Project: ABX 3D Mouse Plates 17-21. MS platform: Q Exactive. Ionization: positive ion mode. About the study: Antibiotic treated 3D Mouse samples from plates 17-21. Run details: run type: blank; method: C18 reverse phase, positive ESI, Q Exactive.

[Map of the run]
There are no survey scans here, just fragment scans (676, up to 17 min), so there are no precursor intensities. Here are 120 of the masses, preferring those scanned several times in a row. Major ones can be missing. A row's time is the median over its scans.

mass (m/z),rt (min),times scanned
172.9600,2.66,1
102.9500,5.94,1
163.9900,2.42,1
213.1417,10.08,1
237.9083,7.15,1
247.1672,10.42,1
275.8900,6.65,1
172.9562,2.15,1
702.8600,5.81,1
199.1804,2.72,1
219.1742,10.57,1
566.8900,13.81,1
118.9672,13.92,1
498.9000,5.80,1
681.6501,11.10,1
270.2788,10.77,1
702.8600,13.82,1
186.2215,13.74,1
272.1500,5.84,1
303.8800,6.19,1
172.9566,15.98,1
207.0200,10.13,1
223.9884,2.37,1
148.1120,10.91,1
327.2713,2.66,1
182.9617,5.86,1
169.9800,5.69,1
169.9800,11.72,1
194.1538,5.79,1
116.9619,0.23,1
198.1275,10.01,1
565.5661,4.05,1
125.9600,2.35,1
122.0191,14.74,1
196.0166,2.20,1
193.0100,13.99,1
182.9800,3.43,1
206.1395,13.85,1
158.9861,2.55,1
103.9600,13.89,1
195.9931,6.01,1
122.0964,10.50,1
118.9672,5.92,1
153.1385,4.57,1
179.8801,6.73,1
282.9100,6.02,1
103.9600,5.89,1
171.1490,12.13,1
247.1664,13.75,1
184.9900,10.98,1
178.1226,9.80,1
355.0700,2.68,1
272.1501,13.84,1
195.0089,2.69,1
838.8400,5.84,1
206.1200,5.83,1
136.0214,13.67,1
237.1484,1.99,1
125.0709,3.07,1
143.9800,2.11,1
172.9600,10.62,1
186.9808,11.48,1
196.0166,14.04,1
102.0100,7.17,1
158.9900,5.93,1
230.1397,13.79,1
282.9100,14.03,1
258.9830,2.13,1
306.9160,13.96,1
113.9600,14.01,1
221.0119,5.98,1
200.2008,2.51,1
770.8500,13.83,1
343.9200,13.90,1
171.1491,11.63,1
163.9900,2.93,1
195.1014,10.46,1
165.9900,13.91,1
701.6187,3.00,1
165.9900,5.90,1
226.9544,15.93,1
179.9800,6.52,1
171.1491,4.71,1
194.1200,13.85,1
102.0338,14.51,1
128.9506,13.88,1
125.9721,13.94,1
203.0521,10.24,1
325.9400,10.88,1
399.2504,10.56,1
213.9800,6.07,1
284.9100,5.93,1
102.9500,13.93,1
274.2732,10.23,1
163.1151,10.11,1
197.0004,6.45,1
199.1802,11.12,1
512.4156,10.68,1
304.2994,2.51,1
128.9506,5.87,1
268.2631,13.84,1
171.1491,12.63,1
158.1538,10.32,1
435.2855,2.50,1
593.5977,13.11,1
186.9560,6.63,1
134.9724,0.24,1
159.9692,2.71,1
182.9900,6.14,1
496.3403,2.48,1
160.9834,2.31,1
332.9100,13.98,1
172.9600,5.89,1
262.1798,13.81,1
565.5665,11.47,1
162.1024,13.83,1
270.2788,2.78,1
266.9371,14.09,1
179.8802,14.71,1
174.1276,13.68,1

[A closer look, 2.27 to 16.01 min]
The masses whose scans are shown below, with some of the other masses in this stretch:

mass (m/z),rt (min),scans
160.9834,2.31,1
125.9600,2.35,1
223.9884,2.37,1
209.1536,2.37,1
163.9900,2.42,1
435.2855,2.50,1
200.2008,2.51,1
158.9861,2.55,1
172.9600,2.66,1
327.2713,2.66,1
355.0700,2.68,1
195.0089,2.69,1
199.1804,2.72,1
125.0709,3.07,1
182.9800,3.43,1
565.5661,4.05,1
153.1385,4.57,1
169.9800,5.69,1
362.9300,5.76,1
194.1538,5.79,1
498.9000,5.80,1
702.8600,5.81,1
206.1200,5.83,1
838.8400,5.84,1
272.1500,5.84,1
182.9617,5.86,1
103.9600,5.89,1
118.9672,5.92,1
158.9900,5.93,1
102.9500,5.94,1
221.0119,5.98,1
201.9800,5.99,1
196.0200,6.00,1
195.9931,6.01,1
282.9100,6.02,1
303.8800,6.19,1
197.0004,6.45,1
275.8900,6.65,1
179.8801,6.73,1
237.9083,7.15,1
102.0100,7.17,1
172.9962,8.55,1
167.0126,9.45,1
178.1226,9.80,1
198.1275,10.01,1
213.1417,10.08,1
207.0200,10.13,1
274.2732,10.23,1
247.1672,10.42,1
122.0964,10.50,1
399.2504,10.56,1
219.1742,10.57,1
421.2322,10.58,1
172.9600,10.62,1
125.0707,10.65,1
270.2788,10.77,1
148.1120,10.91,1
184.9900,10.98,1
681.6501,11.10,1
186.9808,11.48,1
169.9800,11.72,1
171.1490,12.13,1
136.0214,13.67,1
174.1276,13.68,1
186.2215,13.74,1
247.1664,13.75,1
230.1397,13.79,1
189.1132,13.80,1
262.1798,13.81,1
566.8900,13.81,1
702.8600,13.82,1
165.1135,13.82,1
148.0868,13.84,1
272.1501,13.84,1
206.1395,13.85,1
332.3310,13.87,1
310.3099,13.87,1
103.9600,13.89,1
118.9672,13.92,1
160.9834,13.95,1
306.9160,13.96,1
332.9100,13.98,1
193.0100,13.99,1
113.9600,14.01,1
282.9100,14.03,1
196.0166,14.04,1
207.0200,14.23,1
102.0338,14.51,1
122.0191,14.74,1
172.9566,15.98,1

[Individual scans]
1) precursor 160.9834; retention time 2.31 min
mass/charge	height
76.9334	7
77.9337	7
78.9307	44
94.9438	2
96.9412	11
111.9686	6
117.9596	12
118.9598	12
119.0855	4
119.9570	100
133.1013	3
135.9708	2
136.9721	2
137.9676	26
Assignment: Likely inorganic or metal-containing ion.

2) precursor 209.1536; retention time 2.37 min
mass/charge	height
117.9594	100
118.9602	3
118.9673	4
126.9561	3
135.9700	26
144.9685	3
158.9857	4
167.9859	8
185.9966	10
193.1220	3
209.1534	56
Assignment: Tentative composition C13H21O2+. This ion alone may not settle the call. Some main peaks are unassigned, so the spectrum may be mixed.

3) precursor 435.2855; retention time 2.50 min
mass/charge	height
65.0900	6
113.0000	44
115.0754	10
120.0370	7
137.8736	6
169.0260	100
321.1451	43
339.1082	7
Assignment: Formula candidates: C22H44O6P+ 0.19.

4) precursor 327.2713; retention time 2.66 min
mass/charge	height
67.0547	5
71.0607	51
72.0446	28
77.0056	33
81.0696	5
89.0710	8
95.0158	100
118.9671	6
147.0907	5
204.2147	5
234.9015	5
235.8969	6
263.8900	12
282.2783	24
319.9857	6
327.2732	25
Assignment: No confident match or formula.

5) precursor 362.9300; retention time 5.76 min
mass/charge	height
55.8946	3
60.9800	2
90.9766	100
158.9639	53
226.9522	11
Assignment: Likely salt cluster ion.

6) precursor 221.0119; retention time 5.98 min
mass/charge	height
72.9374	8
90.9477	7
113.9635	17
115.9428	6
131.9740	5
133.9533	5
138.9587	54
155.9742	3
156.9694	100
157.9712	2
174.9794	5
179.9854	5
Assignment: Likely inorganic or metal-containing ion.

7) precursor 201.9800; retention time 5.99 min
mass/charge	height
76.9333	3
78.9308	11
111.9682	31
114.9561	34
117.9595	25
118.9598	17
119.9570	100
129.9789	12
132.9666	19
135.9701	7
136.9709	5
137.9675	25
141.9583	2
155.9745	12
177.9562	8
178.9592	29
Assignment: Likely inorganic or metal-containing ion.

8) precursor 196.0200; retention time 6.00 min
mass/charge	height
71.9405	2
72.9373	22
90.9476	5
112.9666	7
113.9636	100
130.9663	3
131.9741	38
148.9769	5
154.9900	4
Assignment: Likely inorganic or metal-containing ion.

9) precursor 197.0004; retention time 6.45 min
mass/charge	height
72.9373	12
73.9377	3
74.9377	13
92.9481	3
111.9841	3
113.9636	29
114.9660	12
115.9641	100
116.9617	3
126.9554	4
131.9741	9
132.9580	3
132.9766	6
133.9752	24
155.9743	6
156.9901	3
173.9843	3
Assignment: Likely inorganic or metal-containing ion.

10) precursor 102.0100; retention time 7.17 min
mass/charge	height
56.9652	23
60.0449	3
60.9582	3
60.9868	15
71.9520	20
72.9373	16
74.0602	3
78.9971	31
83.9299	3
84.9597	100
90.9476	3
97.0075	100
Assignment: Likely calcium adduct ion: CaCH6N2O+.

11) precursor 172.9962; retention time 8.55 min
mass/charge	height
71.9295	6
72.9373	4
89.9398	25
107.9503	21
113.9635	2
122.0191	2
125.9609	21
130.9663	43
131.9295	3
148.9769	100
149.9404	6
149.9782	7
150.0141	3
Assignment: Likely inorganic or metal-containing ion.

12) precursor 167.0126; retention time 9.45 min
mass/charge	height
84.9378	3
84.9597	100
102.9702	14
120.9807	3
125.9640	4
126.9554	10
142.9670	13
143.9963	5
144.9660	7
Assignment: Likely inorganic or metal-containing ion.

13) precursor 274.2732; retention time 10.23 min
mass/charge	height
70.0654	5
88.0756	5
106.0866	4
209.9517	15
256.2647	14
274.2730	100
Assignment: C16H36NO2+; most likely C16H35NO2 as [M+H]+. No structure assigned.
Fragment ions: 70.0654 C4H8N+; 88.0756 C4H10NO+; 106.0866 C4H12NO2+; 256.2647 C16H34NO+ (H2O lost); 274.2730 precursor
Candidates, with the chance of each: 36% Lauryldiethanolamine, CCCCCCCCCCCCN(CCO)CCO as [M+H]+; 12% Palmitic acid, CCCCCCCCCCCCCCCC(=O)O as [M+NH4]+; 52% none of these

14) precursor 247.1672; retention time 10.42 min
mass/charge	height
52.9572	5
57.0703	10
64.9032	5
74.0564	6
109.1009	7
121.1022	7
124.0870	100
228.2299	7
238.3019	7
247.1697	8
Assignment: Possibly a dimer of the ion at 124.0870.

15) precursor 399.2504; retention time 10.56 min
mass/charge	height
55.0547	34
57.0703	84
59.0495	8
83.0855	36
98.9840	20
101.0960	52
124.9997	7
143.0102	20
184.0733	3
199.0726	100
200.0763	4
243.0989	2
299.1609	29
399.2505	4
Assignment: [M+H]+ of C18H39O7P: Tri(butoxyethyl)phosphate, CCCCOCCOP(=O)(OCCOCCCC)OCCOCCCC, or an isomer much like it. Class: Organic phosphoric acids and derivatives.
Fragment ions: 55.0547 C4H7+; 57.0703 C4H9+; 59.0495 C3H7O+; 83.0855 C6H11+; 98.9840 H4O4P+; 101.0960 C6H13O+; 124.9997 C2H6O4P+; 143.0102 C2H8O5P+; 199.0726 C6H16O5P+; 299.1609 C12H28O6P+; 399.2505 precursor
Candidates for C18H39O7P [M+H]+, with the chance of each: 48% Tri(butoxyethyl)phosphate, CCCCOCCOP(=O)(OCCOCCCC)OCCOCCCC; 52% none of these

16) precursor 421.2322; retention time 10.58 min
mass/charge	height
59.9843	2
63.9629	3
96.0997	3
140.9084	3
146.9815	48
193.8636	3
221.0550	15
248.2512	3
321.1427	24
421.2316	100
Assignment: Appears at about the same time as scan 15, and the two masses fit one molecule, C18H39O7P, as [M+H]+ there and [M+Na]+ here. That would make the ion C18H39NaO7P+.
Fragment ions: 146.9815 C2H5NaO4P+; 221.0550 C6H15NaO5P+; 321.1427 C12H27NaO6P+; 421.2316 precursor

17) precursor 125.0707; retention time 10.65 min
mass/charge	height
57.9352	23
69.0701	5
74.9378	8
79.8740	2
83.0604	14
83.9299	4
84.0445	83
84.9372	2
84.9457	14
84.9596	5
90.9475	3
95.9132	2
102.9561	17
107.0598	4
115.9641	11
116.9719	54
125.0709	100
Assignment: The ion is C6H9N2O+.

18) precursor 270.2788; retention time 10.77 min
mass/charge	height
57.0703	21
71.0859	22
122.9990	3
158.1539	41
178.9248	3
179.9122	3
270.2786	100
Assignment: C17H36NO+; most likely C17H35NO as [M+H]+. No structure assigned.
Fragment ions: 57.0703 C4H9+; 71.0859 C5H11+; 158.1539 C9H20NO+; 270.2786 precursor
Candidates for C17H35NO [M+H]+, with the chance of each: 18% N,N-bis(2-ethylhexyl)formamide, CCCCC(CC)CN(C=O)CC(CC)CCCC; 6% N,N-dioctylformamide, CCCCCCCCN(C=O)CCCCCCCC; 4% N-octylnonanamide, CCCCCCCCNC(=O)CCCCCCCC; 72% none of these

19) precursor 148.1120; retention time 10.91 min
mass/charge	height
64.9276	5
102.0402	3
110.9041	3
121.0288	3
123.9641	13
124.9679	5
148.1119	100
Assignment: Likely inorganic or metal-containing ion.

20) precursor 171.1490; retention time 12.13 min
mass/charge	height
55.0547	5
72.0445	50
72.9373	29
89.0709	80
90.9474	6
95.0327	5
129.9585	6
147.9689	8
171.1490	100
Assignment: C9H19N2O+; most likely C9H18N2O as [M+H]+. No structure assigned.
Fragment ions: 55.0547 C4H7+; 72.0445 C3H6NO+ (C6H13N lost); 89.0709 C3H9N2O+ (C6H10 lost); 171.1490 precursor
Candidates for C9H18N2O [M+H]+, with the chance of each: 29% 3-Cyclohexyl-1,1-dimethylurea, CN(C)C(=O)NC1CCCCC1; 71% none of these

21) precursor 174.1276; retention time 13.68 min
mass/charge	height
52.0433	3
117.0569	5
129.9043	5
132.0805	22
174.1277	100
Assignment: C12H16N+; most likely C12H15N as [M+H]+. No structure assigned.
Fragment ions: 117.0569 C8H7N+•; 132.0805 C9H10N+ (C3H6 lost); 174.1277 precursor

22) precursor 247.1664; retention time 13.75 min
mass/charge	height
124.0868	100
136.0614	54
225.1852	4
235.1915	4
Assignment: Tentative composition C12H19N6+. This ion alone may not settle the call.
Fragment ions: 124.0868 C6H10N3+; 136.0614 C5H6N5+

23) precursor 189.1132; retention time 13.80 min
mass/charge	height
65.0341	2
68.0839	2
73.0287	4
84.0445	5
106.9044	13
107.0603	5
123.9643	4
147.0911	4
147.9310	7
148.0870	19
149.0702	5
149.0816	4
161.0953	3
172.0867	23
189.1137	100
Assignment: The ion is C10H13N4+.
Fragment ions: 107.0603 C6H7N2+ (C4H6N2 lost); 147.0911 C9H11N2+ (CH2N2 lost); 148.0870 C8H10N3+ (C2H3N lost); 149.0816 C7H9N4+ (C3H4 lost); 161.0953 C9H11N3+•; 172.0867 C10H10N3+ (NH3 lost); 189.1137 precursor

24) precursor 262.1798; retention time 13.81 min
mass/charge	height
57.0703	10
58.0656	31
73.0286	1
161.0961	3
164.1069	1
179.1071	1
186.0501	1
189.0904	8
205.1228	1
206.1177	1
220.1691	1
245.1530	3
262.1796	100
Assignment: The ion is C16H24NO2+.
Fragment ions: 57.0703 C4H9+; 58.0656 C3H8N+; 73.0286 C3H5O2+; 161.0961 C11H13O+; 164.1069 C10H14NO+ (C6H10O lost); 189.0904 C12H13O2+ (C4H11N lost); 206.1177 C12H16NO2+ (C4H8 lost); 245.1530 C16H21O2+ (NH3 lost); 262.1796 precursor

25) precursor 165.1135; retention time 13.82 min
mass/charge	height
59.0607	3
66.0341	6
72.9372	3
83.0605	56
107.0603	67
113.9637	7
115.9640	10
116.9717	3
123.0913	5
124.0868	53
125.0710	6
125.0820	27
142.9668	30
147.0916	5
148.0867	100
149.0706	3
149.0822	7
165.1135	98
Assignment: The ion is C8H13N4+.
Fragment ions: 66.0341 C4H4N+ (C4H9N3 lost); 83.0605 C4H7N2+ (C4H6N2 lost); 107.0603 C6H7N2+ (C2H6N2 lost); 123.0913 C7H11N2+ (CH2N2 lost); 124.0868 C6H10N3+ (C2H3N lost); 125.0820 C5H9N4+ (C3H4 lost); 148.0867 C8H10N3+ (NH3 lost); 149.0822 C7H9N4+ (CH4 lost); 165.1135 precursor

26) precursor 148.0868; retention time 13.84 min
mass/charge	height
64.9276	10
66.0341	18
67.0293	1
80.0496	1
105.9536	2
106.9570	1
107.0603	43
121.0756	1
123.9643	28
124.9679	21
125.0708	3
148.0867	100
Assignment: The ion is C8H10N3+. May be an in-source fragment.
Fragment ions: 66.0341 C4H4N+ (C4H6N2 lost); 107.0603 C6H7N2+ (C2H3N lost); 148.0867 precursor

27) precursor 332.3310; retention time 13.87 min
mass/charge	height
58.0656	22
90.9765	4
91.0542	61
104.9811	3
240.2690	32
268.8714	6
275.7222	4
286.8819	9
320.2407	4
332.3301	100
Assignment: [M]+ of C23H42N: Benzyl-dimethyl-tetradecylammonium, CCCCCCCCCCCCCC[N+](C)(C)Cc1ccccc1, or an isomer much like it. Class: Benzene and substituted derivatives.
Fragment ions: 58.0656 C3H8N+; 91.0542 C7H7+; 240.2690 C16H34N+ (C7H8 lost); 332.3301 precursor
Candidates for C23H42N [M]+, with the chance of each: 47% Benzyl-dimethyl-tetradecylammonium, CCCCCCCCCCCCCC[N+](C)(C)Cc1ccccc1; 53% none of these

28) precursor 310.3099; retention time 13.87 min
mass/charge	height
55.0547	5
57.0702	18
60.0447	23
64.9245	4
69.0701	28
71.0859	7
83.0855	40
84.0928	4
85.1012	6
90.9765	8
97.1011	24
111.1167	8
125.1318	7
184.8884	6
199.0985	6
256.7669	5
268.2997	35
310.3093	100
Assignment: The ion is C20H40NO+.
Fragment ions: 55.0547 C4H7+; 57.0702 C4H9+; 60.0447 C2H6NO+; 69.0701 C5H9+; 71.0859 C5H11+; 83.0855 C6H11+; 85.1012 C6H13+; 97.1011 C7H13+; 111.1167 C8H15+; 125.1318 C9H17+; 268.2997 C18H38N+ (C2H2O lost); 310.3093 precursor

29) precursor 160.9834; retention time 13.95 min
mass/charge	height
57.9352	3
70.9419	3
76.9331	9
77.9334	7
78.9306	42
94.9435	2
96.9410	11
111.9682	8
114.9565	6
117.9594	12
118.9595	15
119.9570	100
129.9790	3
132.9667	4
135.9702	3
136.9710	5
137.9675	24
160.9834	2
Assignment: Likely inorganic or metal-containing ion.

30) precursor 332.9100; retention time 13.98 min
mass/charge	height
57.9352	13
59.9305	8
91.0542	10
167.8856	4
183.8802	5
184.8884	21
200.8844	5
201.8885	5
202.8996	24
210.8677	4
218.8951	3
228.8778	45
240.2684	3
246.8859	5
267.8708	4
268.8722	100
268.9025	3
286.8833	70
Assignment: Likely inorganic or metal-containing ion.

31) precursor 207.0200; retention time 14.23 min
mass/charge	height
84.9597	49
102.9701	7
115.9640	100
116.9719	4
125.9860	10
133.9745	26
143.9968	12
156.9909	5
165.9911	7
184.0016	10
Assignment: Likely inorganic or metal-containing ion.

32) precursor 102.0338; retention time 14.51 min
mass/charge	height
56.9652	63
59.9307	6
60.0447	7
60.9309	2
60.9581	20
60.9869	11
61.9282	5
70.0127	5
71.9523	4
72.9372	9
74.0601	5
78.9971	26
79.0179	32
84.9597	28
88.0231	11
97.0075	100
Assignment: Unassigned.

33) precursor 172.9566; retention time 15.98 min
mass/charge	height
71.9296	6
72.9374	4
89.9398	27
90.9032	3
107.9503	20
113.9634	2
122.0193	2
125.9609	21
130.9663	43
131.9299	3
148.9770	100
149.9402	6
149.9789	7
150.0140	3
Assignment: Likely inorganic or metal-containing ion.

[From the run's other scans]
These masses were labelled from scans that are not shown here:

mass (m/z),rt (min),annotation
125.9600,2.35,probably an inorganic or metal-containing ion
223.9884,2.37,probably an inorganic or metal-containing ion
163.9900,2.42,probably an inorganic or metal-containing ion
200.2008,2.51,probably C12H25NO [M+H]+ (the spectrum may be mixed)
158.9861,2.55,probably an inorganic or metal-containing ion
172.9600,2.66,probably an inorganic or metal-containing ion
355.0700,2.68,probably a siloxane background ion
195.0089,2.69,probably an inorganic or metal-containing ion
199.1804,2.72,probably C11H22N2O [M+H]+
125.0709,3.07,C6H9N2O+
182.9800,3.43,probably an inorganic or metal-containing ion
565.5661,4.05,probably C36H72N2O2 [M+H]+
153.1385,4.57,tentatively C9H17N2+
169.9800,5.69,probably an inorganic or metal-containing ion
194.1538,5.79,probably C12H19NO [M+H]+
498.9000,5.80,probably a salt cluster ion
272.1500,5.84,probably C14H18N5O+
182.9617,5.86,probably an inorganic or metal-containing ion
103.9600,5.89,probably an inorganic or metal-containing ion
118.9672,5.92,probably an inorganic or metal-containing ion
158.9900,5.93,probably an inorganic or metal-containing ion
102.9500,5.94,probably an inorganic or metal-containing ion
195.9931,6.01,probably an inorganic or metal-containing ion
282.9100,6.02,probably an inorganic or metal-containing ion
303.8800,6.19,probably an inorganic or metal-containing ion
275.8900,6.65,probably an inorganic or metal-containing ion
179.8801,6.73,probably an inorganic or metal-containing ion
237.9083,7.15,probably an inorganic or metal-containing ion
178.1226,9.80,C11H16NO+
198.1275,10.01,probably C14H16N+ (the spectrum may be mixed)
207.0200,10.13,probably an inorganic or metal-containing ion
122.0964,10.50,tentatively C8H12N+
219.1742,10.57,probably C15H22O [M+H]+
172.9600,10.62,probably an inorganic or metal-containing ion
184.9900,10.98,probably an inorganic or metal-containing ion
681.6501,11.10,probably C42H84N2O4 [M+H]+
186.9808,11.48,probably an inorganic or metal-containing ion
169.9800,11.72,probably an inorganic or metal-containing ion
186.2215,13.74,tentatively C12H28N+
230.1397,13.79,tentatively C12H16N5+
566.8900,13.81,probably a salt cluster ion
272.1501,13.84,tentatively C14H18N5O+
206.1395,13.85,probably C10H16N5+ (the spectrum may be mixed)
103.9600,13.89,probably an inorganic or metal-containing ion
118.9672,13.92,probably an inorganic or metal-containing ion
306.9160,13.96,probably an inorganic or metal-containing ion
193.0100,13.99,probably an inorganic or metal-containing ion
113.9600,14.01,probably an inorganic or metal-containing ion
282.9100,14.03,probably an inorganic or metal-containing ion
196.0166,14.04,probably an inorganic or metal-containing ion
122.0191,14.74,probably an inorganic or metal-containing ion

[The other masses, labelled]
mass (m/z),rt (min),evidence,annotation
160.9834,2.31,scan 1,probably an inorganic or metal-containing ion
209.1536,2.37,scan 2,tentatively C13H21O2+ (the spectrum may be mixed)
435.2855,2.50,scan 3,unassigned
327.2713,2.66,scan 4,unassigned
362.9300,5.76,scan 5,probably a salt cluster ion
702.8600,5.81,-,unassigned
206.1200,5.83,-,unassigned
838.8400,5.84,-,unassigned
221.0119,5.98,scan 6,probably an inorganic or metal-containing ion
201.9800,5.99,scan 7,probably an inorganic or metal-containing ion
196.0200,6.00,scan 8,probably an inorganic or metal-containing ion
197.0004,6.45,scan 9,probably an inorganic or metal-containing ion
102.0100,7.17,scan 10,probably a calcium adduct ion
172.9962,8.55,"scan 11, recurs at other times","probably an inorganic or metal-containing ion (perhaps background, or a peak's tail)"
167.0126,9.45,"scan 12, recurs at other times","probably an inorganic or metal-containing ion (perhaps background, or a peak's tail)"
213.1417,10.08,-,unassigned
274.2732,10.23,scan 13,probably C16H35NO2 [M+H]+
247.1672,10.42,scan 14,unassigned
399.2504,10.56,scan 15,"Tri(butoxyethyl)phosphate or an isomer, C18H39O7P [M+H]+, usually a lab contaminant"
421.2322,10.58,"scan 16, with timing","probably [M+Na]+ of the molecule that gives 399.2504 (Tri(butoxyethyl)phosphate or an isomer), usually a lab contaminant"
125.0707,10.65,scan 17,probably C6H9N2O+
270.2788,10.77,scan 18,probably C17H35NO [M+H]+
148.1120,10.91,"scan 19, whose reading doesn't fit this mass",unassigned
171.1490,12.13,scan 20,probably C9H18N2O [M+H]+
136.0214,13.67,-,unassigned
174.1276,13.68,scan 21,probably C12H15N [M+H]+
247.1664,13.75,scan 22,tentatively C12H19N6+
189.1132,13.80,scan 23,C10H13N4+
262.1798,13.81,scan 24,C16H24NO2+
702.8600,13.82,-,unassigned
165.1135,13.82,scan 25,C8H13N4+
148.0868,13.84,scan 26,C8H10N3+
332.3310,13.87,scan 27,"Benzyl-dimethyl-tetradecylammonium or an isomer, C23H42N [M]+, usually a lab contaminant"
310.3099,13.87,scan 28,C20H40NO+
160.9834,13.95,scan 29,probably an inorganic or metal-containing ion
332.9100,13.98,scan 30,probably an inorganic or metal-containing ion
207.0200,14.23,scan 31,probably an inorganic or metal-containing ion
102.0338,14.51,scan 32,unassigned
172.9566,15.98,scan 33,probably an inorganic or metal-containing ion

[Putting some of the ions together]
- At 10.56 min, 2 masses probably come from one molecule, Tri(butoxyethyl)phosphate or an isomer (C18H39O7P), usually a lab contaminant: 399.2504 [M+H]+ and 421.2322 [M+Na]+.